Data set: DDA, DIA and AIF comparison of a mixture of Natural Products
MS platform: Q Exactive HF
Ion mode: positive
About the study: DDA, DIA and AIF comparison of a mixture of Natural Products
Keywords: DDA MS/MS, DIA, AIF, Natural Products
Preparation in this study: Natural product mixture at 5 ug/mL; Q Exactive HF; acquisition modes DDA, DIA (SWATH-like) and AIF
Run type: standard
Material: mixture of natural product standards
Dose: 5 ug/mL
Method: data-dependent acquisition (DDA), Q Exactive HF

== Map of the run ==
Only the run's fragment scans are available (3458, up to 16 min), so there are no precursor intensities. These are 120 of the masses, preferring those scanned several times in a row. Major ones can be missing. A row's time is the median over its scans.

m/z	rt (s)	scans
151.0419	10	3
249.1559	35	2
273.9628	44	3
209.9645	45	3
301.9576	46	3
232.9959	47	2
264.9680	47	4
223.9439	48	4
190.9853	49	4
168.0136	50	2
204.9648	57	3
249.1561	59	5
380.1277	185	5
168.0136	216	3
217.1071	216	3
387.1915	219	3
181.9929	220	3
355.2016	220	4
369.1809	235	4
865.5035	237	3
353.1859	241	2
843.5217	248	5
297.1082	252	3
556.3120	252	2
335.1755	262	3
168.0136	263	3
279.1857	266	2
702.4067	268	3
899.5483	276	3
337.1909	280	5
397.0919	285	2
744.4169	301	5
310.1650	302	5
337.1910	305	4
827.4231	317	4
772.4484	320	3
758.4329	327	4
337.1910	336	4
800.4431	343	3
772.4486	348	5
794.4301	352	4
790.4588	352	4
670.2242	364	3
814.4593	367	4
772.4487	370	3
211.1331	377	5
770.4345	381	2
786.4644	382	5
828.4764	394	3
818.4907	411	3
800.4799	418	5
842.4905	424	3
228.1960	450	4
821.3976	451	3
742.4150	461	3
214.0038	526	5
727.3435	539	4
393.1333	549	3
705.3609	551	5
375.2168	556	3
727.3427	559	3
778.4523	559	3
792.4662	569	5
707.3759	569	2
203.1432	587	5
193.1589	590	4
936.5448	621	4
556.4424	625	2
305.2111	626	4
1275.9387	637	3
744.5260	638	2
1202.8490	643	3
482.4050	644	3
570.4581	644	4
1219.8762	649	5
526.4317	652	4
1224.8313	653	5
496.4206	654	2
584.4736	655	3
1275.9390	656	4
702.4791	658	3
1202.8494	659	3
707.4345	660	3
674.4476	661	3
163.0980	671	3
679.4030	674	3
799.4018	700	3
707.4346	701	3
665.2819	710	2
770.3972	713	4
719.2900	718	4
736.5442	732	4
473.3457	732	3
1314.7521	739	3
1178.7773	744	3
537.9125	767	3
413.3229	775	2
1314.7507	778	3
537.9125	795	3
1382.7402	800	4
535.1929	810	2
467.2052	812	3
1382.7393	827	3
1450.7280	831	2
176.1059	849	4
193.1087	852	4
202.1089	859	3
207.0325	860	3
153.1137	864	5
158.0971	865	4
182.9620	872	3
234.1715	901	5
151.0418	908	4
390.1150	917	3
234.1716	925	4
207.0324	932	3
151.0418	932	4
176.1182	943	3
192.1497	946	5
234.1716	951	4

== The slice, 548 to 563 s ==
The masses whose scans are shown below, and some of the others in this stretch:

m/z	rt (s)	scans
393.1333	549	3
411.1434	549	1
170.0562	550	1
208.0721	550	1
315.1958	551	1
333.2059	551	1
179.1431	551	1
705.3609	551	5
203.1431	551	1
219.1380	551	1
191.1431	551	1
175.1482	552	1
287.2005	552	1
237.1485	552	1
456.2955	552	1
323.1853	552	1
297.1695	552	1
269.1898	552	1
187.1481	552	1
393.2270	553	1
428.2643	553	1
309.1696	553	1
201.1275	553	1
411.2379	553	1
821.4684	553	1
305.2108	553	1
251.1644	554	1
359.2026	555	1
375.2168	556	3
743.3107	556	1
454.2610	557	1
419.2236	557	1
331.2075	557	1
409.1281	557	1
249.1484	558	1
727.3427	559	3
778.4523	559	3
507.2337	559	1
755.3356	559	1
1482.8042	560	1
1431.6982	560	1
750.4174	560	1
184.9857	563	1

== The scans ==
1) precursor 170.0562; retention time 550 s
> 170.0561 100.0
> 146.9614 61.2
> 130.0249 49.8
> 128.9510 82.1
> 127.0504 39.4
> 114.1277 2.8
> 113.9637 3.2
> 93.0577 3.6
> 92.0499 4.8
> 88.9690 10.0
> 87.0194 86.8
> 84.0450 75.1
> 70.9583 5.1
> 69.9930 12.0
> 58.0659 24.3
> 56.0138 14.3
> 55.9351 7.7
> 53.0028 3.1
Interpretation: Tentative composition C6H8N3O3+. Confidence 0.53.
Peaks: 170.0561 precursor; 130.0249 C3H4N3O3+ (C3H4 lost); 127.0504 C5H7N2O2+ (HNCO lost); 87.0194 C2H3N2O2+ (C4H5NO lost); 84.0450 C4H6NO+ (C2H2N2O2 lost); 69.9930 C2NO2+ (C4H8N2O lost); 58.0659 C3H8N+ (C3N2O3 lost); 56.0138 C2H2NO+ (C4H6N2O2 lost)

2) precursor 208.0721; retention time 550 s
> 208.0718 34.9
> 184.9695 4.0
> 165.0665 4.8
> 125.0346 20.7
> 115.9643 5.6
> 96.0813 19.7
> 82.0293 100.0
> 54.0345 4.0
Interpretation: The ion is C9H10N3O3+. Confidence 0.99.
Peaks: 208.0718 precursor; 165.0665 C8H9N2O2+ (HNCO lost); 125.0346 C5H5N2O2+ (C4H5NO lost); 96.0813 C6H10N+ (C3N2O3 lost); 82.0293 C4H4NO+ (C5H6N2O2 lost)

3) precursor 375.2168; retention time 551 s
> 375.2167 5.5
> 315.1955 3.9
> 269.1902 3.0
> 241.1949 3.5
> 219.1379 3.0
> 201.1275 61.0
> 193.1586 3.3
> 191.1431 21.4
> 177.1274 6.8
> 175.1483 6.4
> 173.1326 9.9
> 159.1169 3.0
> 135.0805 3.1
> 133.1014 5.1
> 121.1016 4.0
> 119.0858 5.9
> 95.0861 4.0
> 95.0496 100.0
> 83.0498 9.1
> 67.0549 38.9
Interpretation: The ion is C22H31O5+. Confidence 1.00. Likely class: Prenol lipids.
Peaks: 375.2167 precursor; 201.1275 C14H17O+ (C8H14O4 lost); 191.1431 C13H19O+ (C9H12O4 lost); 177.1274 C12H17O+ (C10H14O4 lost); 175.1483 C13H19+; 173.1326 C13H17+; 133.1014 C10H13+; 119.0858 C9H11+; 95.0496 C6H7O+; 83.0498 C5H7O+; 67.0549 C5H7+

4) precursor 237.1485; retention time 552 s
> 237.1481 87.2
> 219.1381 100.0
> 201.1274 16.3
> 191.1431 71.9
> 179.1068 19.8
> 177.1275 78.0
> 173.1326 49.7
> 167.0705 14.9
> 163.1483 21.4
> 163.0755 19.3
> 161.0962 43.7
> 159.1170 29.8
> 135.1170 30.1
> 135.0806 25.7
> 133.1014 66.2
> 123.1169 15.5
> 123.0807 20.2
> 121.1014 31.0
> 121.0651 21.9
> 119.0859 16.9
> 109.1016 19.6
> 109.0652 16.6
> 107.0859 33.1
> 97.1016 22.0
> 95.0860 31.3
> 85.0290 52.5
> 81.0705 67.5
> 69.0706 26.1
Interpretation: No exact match. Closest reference: Dihydroartemisinin, CC1CCC2C(C)C(O)OC3OC4(C)CCC1C32OO4 ([M+H-2H2O]+ 249.1485), shifted by -12.0000 (-C). Ion formula C14H21O3+. The formula is firmer than the structure.
Peaks: 237.1481 precursor; 219.1381 C14H19O2+ (H2O lost); 201.1274 C14H17O+ (2 H2O lost); 191.1431 C13H19O+ (CH2O2 lost); 179.1068 C11H15O2+ (C3H6O lost); 177.1275 C12H17O+ (C2H4O2 lost); 173.1326 C13H17+ (CH2O2 + H2O lost); 163.1483 C12H19+ (C2H2O3 lost); 161.0962 C11H13O+ (C3H8O2 lost); 159.1170 C12H15+ (C2H6O3 lost); 135.1170 C10H15+ (C4H6O3 lost); 135.0806 C9H11O+ (C5H10O2 lost); 133.1014 C10H13+ (C4H8O3 lost); 123.0807 C8H11O+ (C6H10O2 lost); 121.1014 C9H13+ (C5H8O3 lost); 121.0651 C8H9O+ (C6H12O2 lost); 119.0859 C9H11+ (C5H10O3 lost); 109.1016 C8H13+ (C6H8O3 lost); 109.0652 C7H9O+ (C7H12O2 lost); 107.0859 C8H11+ (C6H10O3 lost); 95.0860 C7H11+ (C7H10O3 lost); 81.0705 C6H9+ (C8H12O3 lost); 69.0706 C5H9+ (C9H12O3 lost)

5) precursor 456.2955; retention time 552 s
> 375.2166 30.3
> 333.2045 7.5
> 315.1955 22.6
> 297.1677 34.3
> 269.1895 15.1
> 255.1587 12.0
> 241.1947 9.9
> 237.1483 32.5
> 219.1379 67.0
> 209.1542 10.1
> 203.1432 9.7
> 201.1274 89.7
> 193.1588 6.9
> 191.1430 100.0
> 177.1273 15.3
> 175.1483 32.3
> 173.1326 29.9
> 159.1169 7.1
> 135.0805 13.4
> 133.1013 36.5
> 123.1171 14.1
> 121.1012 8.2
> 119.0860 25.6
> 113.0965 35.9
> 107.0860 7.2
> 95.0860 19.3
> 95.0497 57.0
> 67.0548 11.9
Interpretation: [M+NH4]+ of C24H38O7; a weak lead is C=CC1(C)CC(=O)C2(O)C(C)(O1)C(OC(=O)CCC)C(O)C1C(C)(C)CCC(O)C12C or something close to it. Confidence 0.52. Likely class: Prenol lipids.
Peaks: 375.2166 C22H31O5+; 255.1587 C14H23O4+; 241.1947 C18H25+; 237.1483 C14H21O3+; 219.1379 C14H19O2+; 209.1542 C13H21O2+; 203.1432 C14H19O+; 201.1274 C14H17O+; 193.1588 C13H21O+; 191.1430 C13H19O+; 177.1273 C12H17O+; 175.1483 C13H19+; 173.1326 C13H17+; 159.1169 C12H15+; 135.0805 C9H11O+; 133.1013 C10H13+; 123.1171 C9H15+; 121.1012 C9H13+; 119.0860 C9H11+; 113.0965 C7H13O+; 107.0860 C8H11+; 95.0860 C7H11+; 95.0497 C6H7O+; 67.0548 C5H7+

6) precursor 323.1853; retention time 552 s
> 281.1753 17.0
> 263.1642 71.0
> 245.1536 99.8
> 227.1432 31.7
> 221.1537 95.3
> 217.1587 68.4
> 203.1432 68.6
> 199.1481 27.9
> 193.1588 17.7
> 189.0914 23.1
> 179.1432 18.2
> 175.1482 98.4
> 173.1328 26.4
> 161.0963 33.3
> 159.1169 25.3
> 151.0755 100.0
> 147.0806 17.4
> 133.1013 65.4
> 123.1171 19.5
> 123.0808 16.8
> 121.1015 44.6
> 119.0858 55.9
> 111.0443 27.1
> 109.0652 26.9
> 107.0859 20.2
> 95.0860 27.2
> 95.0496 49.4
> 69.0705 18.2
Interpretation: Ion C18H27O5+, likely [M+H]+ of C18H26O5; structure open. Confidence 0.89.
Possible structures for C18H26O5 [M+H]+ (probability): CC(=O)OC1C=C(C)C2(COC(=O)O2)C2(C)CCCC(C)(C)C12: 9%; CC(=O)OC1C(=O)C2C(C)(C)CCCC2(C)C2CC(=O)OC12C (in silico): 8%; not listed: 83%
Peaks: 281.1753 C16H25O4+ (C2H2O lost); 263.1642 C16H23O3+ (C2H4O2 lost); 245.1536 C16H21O2+ (C2H6O3 lost); 227.1432 C16H19O+; 221.1537 C14H21O2+ (C4H6O3 lost); 217.1587 C15H21O+ (C3H6O4 lost); 203.1432 C14H19O+ (C4H8O4 lost); 199.1481 C15H19+ (C3H8O5 lost); 193.1588 C13H21O+ (C5H6O4 lost); 189.0914 C12H13O2+ (C6H14O3 lost); 179.1432 C12H19O+ (C6H8O4 lost); 175.1482 C13H19+ (C5H8O5 lost); 173.1328 C13H17+ (C5H10O5 lost); 161.0963 C11H13O+ (C7H14O4 lost); 159.1169 C12H15+ (C6H12O5 lost); 151.0755 C9H11O2+ (C9H16O3 lost); 147.0806 C10H11O+ (C8H16O4 lost); 133.1013 C10H13+ (C8H14O5 lost); 123.1171 C9H15+; 123.0808 C8H11O+; 121.1015 C9H13+; 119.0858 C9H11+; 111.0443 C6H7O2+; 109.0652 C7H9O+; 107.0859 C8H11+; 95.0860 C7H11+; 95.0496 C6H7O+; 69.0705 C5H9+

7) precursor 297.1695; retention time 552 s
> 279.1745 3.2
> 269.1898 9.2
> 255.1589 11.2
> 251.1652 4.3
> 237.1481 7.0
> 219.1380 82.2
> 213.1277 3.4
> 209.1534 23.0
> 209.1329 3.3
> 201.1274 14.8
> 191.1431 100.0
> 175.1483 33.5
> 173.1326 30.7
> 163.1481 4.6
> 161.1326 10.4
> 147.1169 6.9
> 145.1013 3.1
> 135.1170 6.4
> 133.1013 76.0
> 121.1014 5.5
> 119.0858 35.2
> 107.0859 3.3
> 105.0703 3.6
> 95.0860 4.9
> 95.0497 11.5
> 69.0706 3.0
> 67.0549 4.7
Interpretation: The ion is C16H25O5+. Confidence 0.99.
Peaks: 255.1589 C14H23O4+ (C2H2O lost); 251.1652 C15H23O3+ (CH2O2 lost); 237.1481 C14H21O3+ (C2H4O2 lost); 219.1380 C14H19O2+ (C2H6O3 lost); 209.1534 C13H21O2+ (C3H4O3 lost); 201.1274 C14H17O+; 191.1431 C13H19O+ (C3H6O4 lost); 175.1483 C13H19+ (C3H6O5 lost); 173.1326 C13H17+ (C3H8O5 lost); 163.1481 C12H19+ (C4H6O5 lost); 161.1326 C12H17+ (C4H8O5 lost); 147.1169 C11H15+ (C5H10O5 lost); 135.1170 C10H15+ (C6H10O5 lost); 133.1013 C10H13+ (C6H12O5 lost); 121.1014 C9H13+ (C7H12O5 lost); 119.0858 C9H11+ (C7H14O5 lost); 95.0860 C7H11+; 95.0497 C6H7O+; 67.0549 C5H7+

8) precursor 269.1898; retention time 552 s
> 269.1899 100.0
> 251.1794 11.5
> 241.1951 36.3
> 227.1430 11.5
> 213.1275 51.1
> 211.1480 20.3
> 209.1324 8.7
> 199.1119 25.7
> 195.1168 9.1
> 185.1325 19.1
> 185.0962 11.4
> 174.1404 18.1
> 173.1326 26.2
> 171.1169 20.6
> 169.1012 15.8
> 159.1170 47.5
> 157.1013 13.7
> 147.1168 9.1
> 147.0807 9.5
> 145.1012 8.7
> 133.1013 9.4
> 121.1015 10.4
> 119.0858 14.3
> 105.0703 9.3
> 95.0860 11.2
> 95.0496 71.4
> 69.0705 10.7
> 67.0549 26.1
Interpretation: The ion is C19H25O+. Confidence 1.00.
Peaks: 269.1899 precursor; 251.1794 C19H23+ (H2O lost); 241.1951 C18H25+ (CO lost); 227.1430 C16H19O+ (C3H6 lost); 213.1275 C15H17O+ (C4H8 lost); 211.1480 C16H19+ (C3H6O lost); 209.1324 C16H17+ (C3H8O lost); 199.1119 C14H15O+ (C5H10 lost); 195.1168 C15H15+ (C4H10O lost); 185.1325 C14H17+ (C5H8O lost); 185.0962 C13H13O+ (C6H12 lost); 174.1404 C13H18+•; 173.1326 C13H17+ (C6H8O lost); 171.1169 C13H15+ (C6H10O lost); 169.1012 C13H13+ (C6H12O lost); 159.1170 C12H15+ (C7H10O lost); 157.1013 C12H13+ (C7H12O lost); 147.1168 C11H15+ (C8H10O lost); 147.0807 C10H11O+ (C9H14 lost); 145.1012 C11H13+ (C8H12O lost); 133.1013 C10H13+ (C9H12O lost); 121.1015 C9H13+ (C10H12O lost); 119.0858 C9H11+ (C10H14O lost); 105.0703 C8H9+ (C11H16O lost); 95.0860 C7H11+ (C12H14O lost); 95.0496 C6H7O+ (C13H18 lost); 69.0705 C5H9+; 67.0549 C5H7+

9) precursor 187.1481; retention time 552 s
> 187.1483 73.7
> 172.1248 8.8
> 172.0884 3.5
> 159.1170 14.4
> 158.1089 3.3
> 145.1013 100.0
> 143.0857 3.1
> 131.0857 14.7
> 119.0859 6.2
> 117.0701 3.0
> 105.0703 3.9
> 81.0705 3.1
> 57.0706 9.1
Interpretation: The ion is C14H19+. Confidence 1.00.
Peaks: 187.1483 precursor; 159.1170 C12H15+ (C2H4 lost); 145.1013 C11H13+ (C3H6 lost); 131.0857 C10H11+ (C4H8 lost); 119.0859 C9H11+ (C5H8 lost); 57.0706 C4H9+ (C10H10 lost)

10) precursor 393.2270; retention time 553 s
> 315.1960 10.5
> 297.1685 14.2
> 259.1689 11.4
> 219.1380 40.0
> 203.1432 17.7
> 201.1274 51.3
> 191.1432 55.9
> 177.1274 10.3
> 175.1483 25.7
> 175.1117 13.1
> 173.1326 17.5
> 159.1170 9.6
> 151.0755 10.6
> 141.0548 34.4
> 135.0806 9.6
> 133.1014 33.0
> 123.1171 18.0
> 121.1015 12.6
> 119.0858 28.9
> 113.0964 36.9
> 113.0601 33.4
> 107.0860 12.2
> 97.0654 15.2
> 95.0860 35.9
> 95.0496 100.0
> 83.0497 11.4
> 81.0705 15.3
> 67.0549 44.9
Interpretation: Neutral formula C22H34O7 ([M+H-H2O]+); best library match Forskolin, SMILES C=CC1(C)CC(=O)C2(O)C(C)(O1)C(OC(C)=O)C(O)C1C(C)(C)CCC(O)C12C. Compound class: Lipids and lipid-like molecules > Prenol lipids.
Peaks: 315.1960 C20H27O3+ (C2H6O3 lost); 259.1689 C17H23O2+ (C5H10O4 lost); 219.1380 C14H19O2+ (C8H14O4 lost); 203.1432 C14H19O+ (C8H14O5 lost); 201.1274 C14H17O+ (C8H16O5 lost); 191.1432 C13H19O+; 177.1274 C12H17O+; 175.1483 C13H19+; 175.1117 C12H15O+; 173.1326 C13H17+; 159.1170 C12H15+; 151.0755 C9H11O2+; 141.0548 C7H9O3+; 135.0806 C9H11O+; 133.1014 C10H13+; 123.1171 C9H15+; 121.1015 C9H13+; 119.0858 C9H11+; 113.0964 C7H13O+; 113.0601 C6H9O2+; 107.0860 C8H11+; 97.0654 C6H9O+; 95.0860 C7H11+; 95.0496 C6H7O+; 83.0497 C5H7O+; 81.0705 C6H9+; 67.0549 C5H7+

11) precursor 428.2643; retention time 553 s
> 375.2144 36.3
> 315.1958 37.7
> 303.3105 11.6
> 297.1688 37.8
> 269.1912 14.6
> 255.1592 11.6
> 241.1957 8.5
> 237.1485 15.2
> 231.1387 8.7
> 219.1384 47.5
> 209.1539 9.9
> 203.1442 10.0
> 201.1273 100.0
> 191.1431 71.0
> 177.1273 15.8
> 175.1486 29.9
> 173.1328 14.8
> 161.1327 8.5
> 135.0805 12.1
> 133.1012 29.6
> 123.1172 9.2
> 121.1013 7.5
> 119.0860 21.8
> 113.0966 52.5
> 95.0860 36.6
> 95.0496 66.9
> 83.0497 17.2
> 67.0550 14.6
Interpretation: Level 2: Forskolin | C22H34O7 | [M+NH4]+ | C=CC1(C)CC(=O)C2(O)C(C)(O1)C(OC(C)=O)C(O)C1C(C)(C)CCC(O)C12C. Class: Lipids and lipid-like molecules / Prenol lipids.
Peaks: 315.1958 C20H27O3+; 269.1912 C19H25O+; 255.1592 C14H23O4+ (C8H15NO3 lost); 237.1485 C14H21O3+ (C8H17NO4 lost); 231.1387 C15H19O2+; 219.1384 C14H19O2+; 209.1539 C13H21O2+; 203.1442 C14H19O+; 201.1273 C14H17O+; 191.1431 C13H19O+; 177.1273 C12H17O+; 175.1486 C13H19+; 173.1328 C13H17+; 161.1327 C12H17+; 135.0805 C9H11O+; 133.1012 C10H13+; 123.1172 C9H15+; 121.1013 C9H13+; 119.0860 C9H11+; 113.0966 C7H13O+; 95.0860 C7H11+; 95.0496 C6H7O+; 83.0497 C5H7O+; 67.0550 C5H7+

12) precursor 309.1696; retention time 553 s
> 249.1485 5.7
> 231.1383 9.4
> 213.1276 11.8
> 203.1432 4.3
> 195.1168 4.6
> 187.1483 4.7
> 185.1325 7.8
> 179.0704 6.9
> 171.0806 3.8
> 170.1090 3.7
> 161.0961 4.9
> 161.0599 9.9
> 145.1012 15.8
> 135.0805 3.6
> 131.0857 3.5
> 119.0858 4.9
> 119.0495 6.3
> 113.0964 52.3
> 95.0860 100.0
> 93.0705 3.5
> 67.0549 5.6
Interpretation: Ion C17H25O5+, likely [M+H]+ of C17H24O5; structure open. Confidence 0.78.
Peaks: 249.1485 C15H21O3+ (C2H4O2 lost); 231.1383 C15H19O2+ (C2H6O3 lost); 213.1276 C15H17O+; 203.1432 C14H19O+ (C3H6O4 lost); 195.1168 C15H15+; 187.1483 C14H19+ (C3H6O5 lost); 185.1325 C14H17+ (C3H8O5 lost); 179.0704 C10H11O3+ (C7H14O2 lost); 161.0961 C11H13O+ (C6H12O4 lost); 161.0599 C10H9O2+ (C7H16O3 lost); 145.1012 C11H13+ (C6H12O5 lost); 119.0858 C9H11+ (C8H14O5 lost); 119.0495 C8H7O+ (C9H18O4 lost); 113.0964 C7H13O+ (C10H12O4 lost); 95.0860 C7H11+; 67.0549 C5H7+

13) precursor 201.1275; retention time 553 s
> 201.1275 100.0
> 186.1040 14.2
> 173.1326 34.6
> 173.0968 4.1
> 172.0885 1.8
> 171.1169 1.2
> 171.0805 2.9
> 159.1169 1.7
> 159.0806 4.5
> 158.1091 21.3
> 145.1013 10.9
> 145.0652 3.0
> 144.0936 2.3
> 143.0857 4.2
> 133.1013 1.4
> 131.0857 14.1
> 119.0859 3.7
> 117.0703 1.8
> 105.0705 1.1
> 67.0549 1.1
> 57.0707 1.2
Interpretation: The ion is C14H17O+. Possibly formed in the source. Confidence 1.00.
Peaks: 201.1275 precursor; 186.1040 C13H14O+•; 173.1326 C13H17+ (CO lost); 173.0968 C12H13O+ (C2H4 lost); 171.0805 C12H11O+ (C2H6 lost); 159.1169 C12H15+ (C2H2O lost); 159.0806 C11H11O+ (C3H6 lost); 158.1091 C12H14+•; 145.1013 C11H13+ (C3H4O lost); 145.0652 C10H9O+ (C4H8 lost); 143.0857 C11H11+ (C3H6O lost); 133.1013 C10H13+ (C4H4O lost); 131.0857 C10H11+ (C4H6O lost); 119.0859 C9H11+ (C5H6O lost); 117.0703 C9H9+ (C5H8O lost)

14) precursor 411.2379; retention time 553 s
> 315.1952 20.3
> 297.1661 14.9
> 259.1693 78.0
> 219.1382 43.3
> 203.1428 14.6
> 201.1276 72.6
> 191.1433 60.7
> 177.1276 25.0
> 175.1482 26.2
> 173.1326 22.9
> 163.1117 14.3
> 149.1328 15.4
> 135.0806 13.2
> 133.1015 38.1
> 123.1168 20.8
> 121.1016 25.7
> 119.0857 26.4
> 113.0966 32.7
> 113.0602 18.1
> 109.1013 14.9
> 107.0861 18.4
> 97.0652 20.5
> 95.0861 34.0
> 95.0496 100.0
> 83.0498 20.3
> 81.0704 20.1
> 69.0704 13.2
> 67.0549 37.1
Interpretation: Comes out with scan 10, and the two masses fit one molecule, C22H34O7, as [M+H-H2O]+ there and [M+H]+ here. The ion is then C22H35O7+.
Possible structures for C22H34O7 [M+H]+ (probability): Forskolin, C=CC1(C)CC(=O)C2(O)C(C)(O1)C(OC(C)=O)C(O)C1C(C)(C)CCC(O)C12C: 15%; C=CC1(C)CC(=O)C2(O)C(O1)C(OC(=O)CC)C(O)C1C(C)(C)CCC(O)C12C: 11%; Isoforskolin, C=CC1(C)CC(=O)C2(O)C(C)(O1)C(O)C(OC(C)=O)C1C(C)(C)CCC(O)C12C: 10%; C=CC1(C)CC(=O)C2(O)C3(C)C(O)CCC(C)(C)C3C(O)C(O)(C(C)=O)C2(C)O1: 8%; C=CC1(C)CC(=O)C2(O)C(C)(CC(O)C3C(C)(C)CCC(O)(OC(C)=O)C32C)O1: 4%; not listed: 52%
Peaks: 315.1952 C20H27O3+; 259.1693 C17H23O2+ (C5H12O5 lost); 219.1382 C14H19O2+ (C8H16O5 lost); 203.1428 C14H19O+; 201.1276 C14H17O+; 191.1433 C13H19O+; 177.1276 C12H17O+; 175.1482 C13H19+; 173.1326 C13H17+; 163.1117 C11H15O+; 149.1328 C11H17+; 135.0806 C9H11O+; 133.1015 C10H13+; 123.1168 C9H15+; 121.1016 C9H13+; 119.0857 C9H11+; 113.0966 C7H13O+; 113.0602 C6H9O2+; 109.1013 C8H13+; 107.0861 C8H11+; 97.0652 C6H9O+; 95.0861 C7H11+; 95.0496 C6H7O+; 83.0498 C5H7O+; 81.0704 C6H9+; 69.0704 C5H9+; 67.0549 C5H7+

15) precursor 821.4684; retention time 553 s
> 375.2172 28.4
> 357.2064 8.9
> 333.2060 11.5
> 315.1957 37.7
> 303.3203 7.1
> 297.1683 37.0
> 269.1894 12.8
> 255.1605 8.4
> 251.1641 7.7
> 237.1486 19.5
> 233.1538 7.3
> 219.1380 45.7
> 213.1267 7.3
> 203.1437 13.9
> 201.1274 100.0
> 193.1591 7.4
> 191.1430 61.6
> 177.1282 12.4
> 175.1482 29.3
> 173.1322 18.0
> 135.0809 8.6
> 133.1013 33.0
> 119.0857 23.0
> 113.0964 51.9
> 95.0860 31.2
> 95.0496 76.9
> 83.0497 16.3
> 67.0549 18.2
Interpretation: Appears at about the same time as scan 10, and the two masses fit one molecule, C22H34O7, as [M+H-H2O]+ there and [2M+H]+ here. So this ion is probably C44H69O14+.
Peaks: 375.2172 C22H31O5+; 357.2064 C22H29O4+; 333.2060 C20H29O4+; 315.1957 C20H27O3+; 255.1605 C14H23O4+; 251.1641 C15H23O3+; 237.1486 C14H21O3+; 233.1538 C15H21O2+; 219.1380 C14H19O2+; 203.1437 C14H19O+; 201.1274 C14H17O+; 193.1591 C13H21O+; 191.1430 C13H19O+; 177.1282 C12H17O+; 175.1482 C13H19+; 173.1322 C13H17+; 135.0809 C9H11O+; 133.1013 C10H13+; 119.0857 C9H11+; 113.0964 C7H13O+; 95.0860 C7H11+; 95.0496 C6H7O+; 83.0497 C5H7O+; 67.0549 C5H7+

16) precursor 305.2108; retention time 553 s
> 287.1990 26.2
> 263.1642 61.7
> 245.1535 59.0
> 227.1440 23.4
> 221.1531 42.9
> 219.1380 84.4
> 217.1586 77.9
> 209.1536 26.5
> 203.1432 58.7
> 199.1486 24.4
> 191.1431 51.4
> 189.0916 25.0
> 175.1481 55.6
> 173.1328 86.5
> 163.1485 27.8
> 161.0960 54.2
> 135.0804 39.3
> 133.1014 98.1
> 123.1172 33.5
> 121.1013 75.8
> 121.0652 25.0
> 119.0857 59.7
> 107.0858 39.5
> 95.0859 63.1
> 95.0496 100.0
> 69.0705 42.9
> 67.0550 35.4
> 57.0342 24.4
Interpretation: The ion is C19H29O3+. Confidence 0.96.
Peaks: 263.1642 C16H23O3+ (C3H6 lost); 245.1535 C16H21O2+ (C3H8O lost); 227.1440 C16H19O+; 221.1531 C14H21O2+ (C5H8O lost); 219.1380 C14H19O2+ (C5H10O lost); 217.1586 C15H21O+ (C4H8O2 lost); 209.1536 C13H21O2+ (C6H8O lost); 203.1432 C14H19O+ (C5H10O2 lost); 199.1486 C15H19+ (C4H10O3 lost); 191.1431 C13H19O+ (C6H10O2 lost); 189.0916 C12H13O2+ (C7H16O lost); 175.1481 C13H19+ (C6H10O3 lost); 173.1328 C13H17+ (C6H12O3 lost); 163.1485 C12H19+ (C7H10O3 lost); 161.0960 C11H13O+ (C8H16O2 lost); 135.0804 C9H11O+ (C10H18O2 lost); 133.1014 C10H13+ (C9H16O3 lost); 123.1172 C9H15+ (C10H14O3 lost); 121.1013 C9H13+ (C10H16O3 lost); 121.0652 C8H9O+ (C11H20O2 lost); 119.0857 C9H11+ (C10H18O3 lost); 107.0858 C8H11+ (C11H18O3 lost); 95.0859 C7H11+; 95.0496 C6H7O+; 69.0705 C5H9+; 67.0550 C5H7+; 57.0342 C3H5O+

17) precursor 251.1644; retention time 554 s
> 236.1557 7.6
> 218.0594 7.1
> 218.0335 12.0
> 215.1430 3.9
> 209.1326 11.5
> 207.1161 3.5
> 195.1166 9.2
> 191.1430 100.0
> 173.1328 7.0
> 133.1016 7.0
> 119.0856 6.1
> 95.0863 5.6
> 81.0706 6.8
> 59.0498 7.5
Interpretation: The ion is C15H23O3+. Confidence 0.99.
Peaks: 191.1430 C13H19O+ (C2H4O2 lost); 173.1328 C13H17+ (C2H6O3 lost); 133.1016 C10H13+ (C5H10O3 lost); 119.0856 C9H11+ (C6H12O3 lost); 95.0863 C7H11+ (C8H12O3 lost); 81.0706 C6H9+ (C9H14O3 lost); 59.0498 C3H7O+ (C12H16O2 lost)

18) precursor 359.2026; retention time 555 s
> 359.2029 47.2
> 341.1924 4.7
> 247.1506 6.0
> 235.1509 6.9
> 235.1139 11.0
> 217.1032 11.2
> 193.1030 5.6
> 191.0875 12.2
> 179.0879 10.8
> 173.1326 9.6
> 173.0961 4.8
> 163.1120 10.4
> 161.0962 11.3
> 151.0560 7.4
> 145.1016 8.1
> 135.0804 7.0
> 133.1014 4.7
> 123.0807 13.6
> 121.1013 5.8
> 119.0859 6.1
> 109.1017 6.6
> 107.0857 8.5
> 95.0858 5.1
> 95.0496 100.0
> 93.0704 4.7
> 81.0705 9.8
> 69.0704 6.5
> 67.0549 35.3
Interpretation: Low-mass fragments fit 173.1326 C13H17+, 163.1120 C11H15O+, 145.1016 C11H13+, 135.0804 C9H11O+, 123.0807 C8H11O+, 121.1013 C9H13+, 119.0859 C9H11+, 109.1017 C8H13+, 107.0857 C8H11+, 95.0858 C7H11+, 95.0496 C6H7O+, 81.0705 C6H9+, 69.0704 C5H9+, 67.0549 C5H7+.

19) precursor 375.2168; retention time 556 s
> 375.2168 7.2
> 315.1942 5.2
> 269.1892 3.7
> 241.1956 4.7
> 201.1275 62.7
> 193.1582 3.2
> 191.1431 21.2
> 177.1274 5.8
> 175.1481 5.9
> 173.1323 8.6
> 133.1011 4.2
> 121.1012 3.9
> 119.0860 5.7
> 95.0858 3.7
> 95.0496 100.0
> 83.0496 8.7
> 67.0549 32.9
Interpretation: Appears at about the same time as scan 10, and the two masses fit one molecule, C22H34O7, as [M+H-H2O]+ there and [M+H-2H2O]+ here. That would make the ion C22H31O5+.
Peaks: 375.2168 precursor; 241.1956 C18H25+ (C4H6O5 lost); 201.1275 C14H17O+ (C8H14O4 lost); 191.1431 C13H19O+ (C9H12O4 lost); 177.1274 C12H17O+ (C10H14O4 lost); 175.1481 C13H19+; 173.1323 C13H17+; 133.1011 C10H13+; 119.0860 C9H11+; 95.0496 C6H7O+; 83.0496 C5H7O+; 67.0549 C5H7+

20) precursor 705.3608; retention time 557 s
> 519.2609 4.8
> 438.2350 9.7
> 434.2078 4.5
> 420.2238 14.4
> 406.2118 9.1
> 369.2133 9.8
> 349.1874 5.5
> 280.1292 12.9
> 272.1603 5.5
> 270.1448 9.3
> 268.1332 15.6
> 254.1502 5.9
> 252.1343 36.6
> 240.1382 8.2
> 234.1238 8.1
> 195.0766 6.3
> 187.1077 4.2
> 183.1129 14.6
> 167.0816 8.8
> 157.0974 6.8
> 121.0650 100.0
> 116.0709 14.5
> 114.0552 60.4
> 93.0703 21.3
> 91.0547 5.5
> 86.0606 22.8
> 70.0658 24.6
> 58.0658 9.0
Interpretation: [M+H]+ of C37H48N6O8; a weak lead is Antibiotic A-54556B, CC=CC=CC=CC(=O)NC(Cc1ccccc1)C(=O)NC1COC(=O)C2CCCN2C(=O)C(C)NC(=O)C(C)N(C)C(=O)C2CCCN2C1=O or something close to it. Confidence 0.70. Likely class: Peptidomimetics.
Peaks: 519.2609 C29H35N4O5+ (C8H14N2O3 lost); 438.2350 C20H32N5O6+; 434.2078 C25H28N3O4+; 420.2238 C20H30N5O5+; 369.2133 C17H29N4O5+; 280.1292 C13H18N3O4+; 272.1603 C12H22N3O4+; 270.1448 C12H20N3O4+; 268.1332 C17H18NO2+; 254.1502 C12H20N3O3+; 252.1343 C12H18N3O3+; 240.1382 C16H18NO+; 234.1238 C12H16N3O2+; 195.0766 C9H11N2O3+; 187.1077 C8H15N2O3+; 183.1129 C9H15N2O2+; 167.0816 C8H11N2O2+; 157.0974 C7H13N2O2+; 121.0650 C8H9O+; 116.0709 C5H10NO2+; 114.0552 C5H8NO2+; 93.0703 C7H9+; 91.0547 C7H7+; 86.0606 C4H8NO+; 70.0658 C4H8N+; 58.0658 C3H8N+

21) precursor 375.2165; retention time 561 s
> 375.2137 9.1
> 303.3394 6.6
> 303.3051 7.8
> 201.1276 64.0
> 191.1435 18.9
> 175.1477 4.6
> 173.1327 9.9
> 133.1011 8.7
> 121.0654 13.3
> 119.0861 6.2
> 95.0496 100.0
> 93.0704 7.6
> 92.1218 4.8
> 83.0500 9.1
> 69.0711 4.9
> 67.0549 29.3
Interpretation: Appears at about the same time as scan 10, and together they fit one molecule, C22H34O7, as [M+H-H2O]+ there and [M+H-2H2O]+ here. The ion is then C22H31O5+.
Peaks: 375.2137 precursor; 201.1276 C14H17O+ (C8H14O4 lost); 191.1435 C13H19O+ (C9H12O4 lost); 175.1477 C13H19+; 173.1327 C13H17+; 133.1011 C10H13+; 121.0654 C8H9O+; 119.0861 C9H11+; 95.0496 C6H7O+; 93.0704 C7H9+; 83.0500 C5H7O+; 67.0549 C5H7+

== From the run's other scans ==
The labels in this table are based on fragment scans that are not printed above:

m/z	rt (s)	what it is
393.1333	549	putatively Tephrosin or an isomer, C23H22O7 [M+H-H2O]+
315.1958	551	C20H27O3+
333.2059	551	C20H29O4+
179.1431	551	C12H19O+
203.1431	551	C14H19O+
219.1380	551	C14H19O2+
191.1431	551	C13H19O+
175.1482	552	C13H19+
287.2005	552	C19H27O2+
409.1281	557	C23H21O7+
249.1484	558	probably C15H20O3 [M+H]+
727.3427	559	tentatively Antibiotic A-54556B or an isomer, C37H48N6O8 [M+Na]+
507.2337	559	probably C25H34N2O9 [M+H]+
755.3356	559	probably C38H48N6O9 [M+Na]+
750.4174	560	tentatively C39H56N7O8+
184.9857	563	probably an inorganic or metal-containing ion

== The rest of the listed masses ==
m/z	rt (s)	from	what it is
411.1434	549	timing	probably [M+H]+ of the molecule that gives 393.1333 (putatively Tephrosin or an isomer)
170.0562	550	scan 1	tentatively C6H8N3O3+
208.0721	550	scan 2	C9H10N3O3+
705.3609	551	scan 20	tentatively Antibiotic A-54556B or an isomer, C37H48N6O8 [M+H]+
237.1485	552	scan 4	C14H21O3+
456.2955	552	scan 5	tentatively C=CC1(C)CC(=O)C2(O)C(C)(O1)C(OC(=O)CCC)C(O)C1C(C)(C)CCC(O)C12C or an isomer, C24H38O7 [M+NH4]+
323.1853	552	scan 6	probably C18H26O5 [M+H]+
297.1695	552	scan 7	C16H25O5+
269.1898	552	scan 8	C19H25O+
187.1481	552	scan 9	C14H19+
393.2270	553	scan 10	putatively Forskolin, C22H34O7 [M+H-H2O]+
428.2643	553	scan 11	putatively Forskolin, C22H34O7 [M+NH4]+
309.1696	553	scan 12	probably C17H24O5 [M+H]+
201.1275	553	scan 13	C14H17O+
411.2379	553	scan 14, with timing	probably [M+H]+ of the molecule that gives 428.2643 (putatively Forskolin)
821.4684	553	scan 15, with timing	probably [2M+H]+ of the molecule that gives 428.2643 (putatively Forskolin)
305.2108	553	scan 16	C19H29O3+
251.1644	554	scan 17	C15H23O3+
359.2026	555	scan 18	unassigned
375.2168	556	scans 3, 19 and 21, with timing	probably [M+H-2H2O]+ of the molecule that gives 428.2643 (putatively Forskolin)
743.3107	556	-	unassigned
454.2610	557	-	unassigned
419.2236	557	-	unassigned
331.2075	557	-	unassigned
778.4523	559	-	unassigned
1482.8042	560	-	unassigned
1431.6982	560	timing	probably [2M+Na]+ of the molecule that gives 727.3427 (tentatively Antibiotic A-54556B or an isomer)

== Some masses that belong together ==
- At 549 s, 2 masses probably come from one molecule, putatively Tephrosin or an isomer (C23H22O7): 393.1333 [M+H-H2O]+ and 411.1434 [M+H]+.
- At 553 s, 4 masses probably come from one molecule, putatively Forskolin (C22H34O7): 428.2643 [M+NH4]+, 411.2379 [M+H]+, 375.2168 [M+H-2H2O]+ and 821.4684 [2M+H]+.
- At 559 s, 2 masses probably come from one molecule, tentatively Antibiotic A-54556B or an isomer (C37H48N6O8): 727.3427 [M+Na]+ and 1431.6982 [2M+Na]+.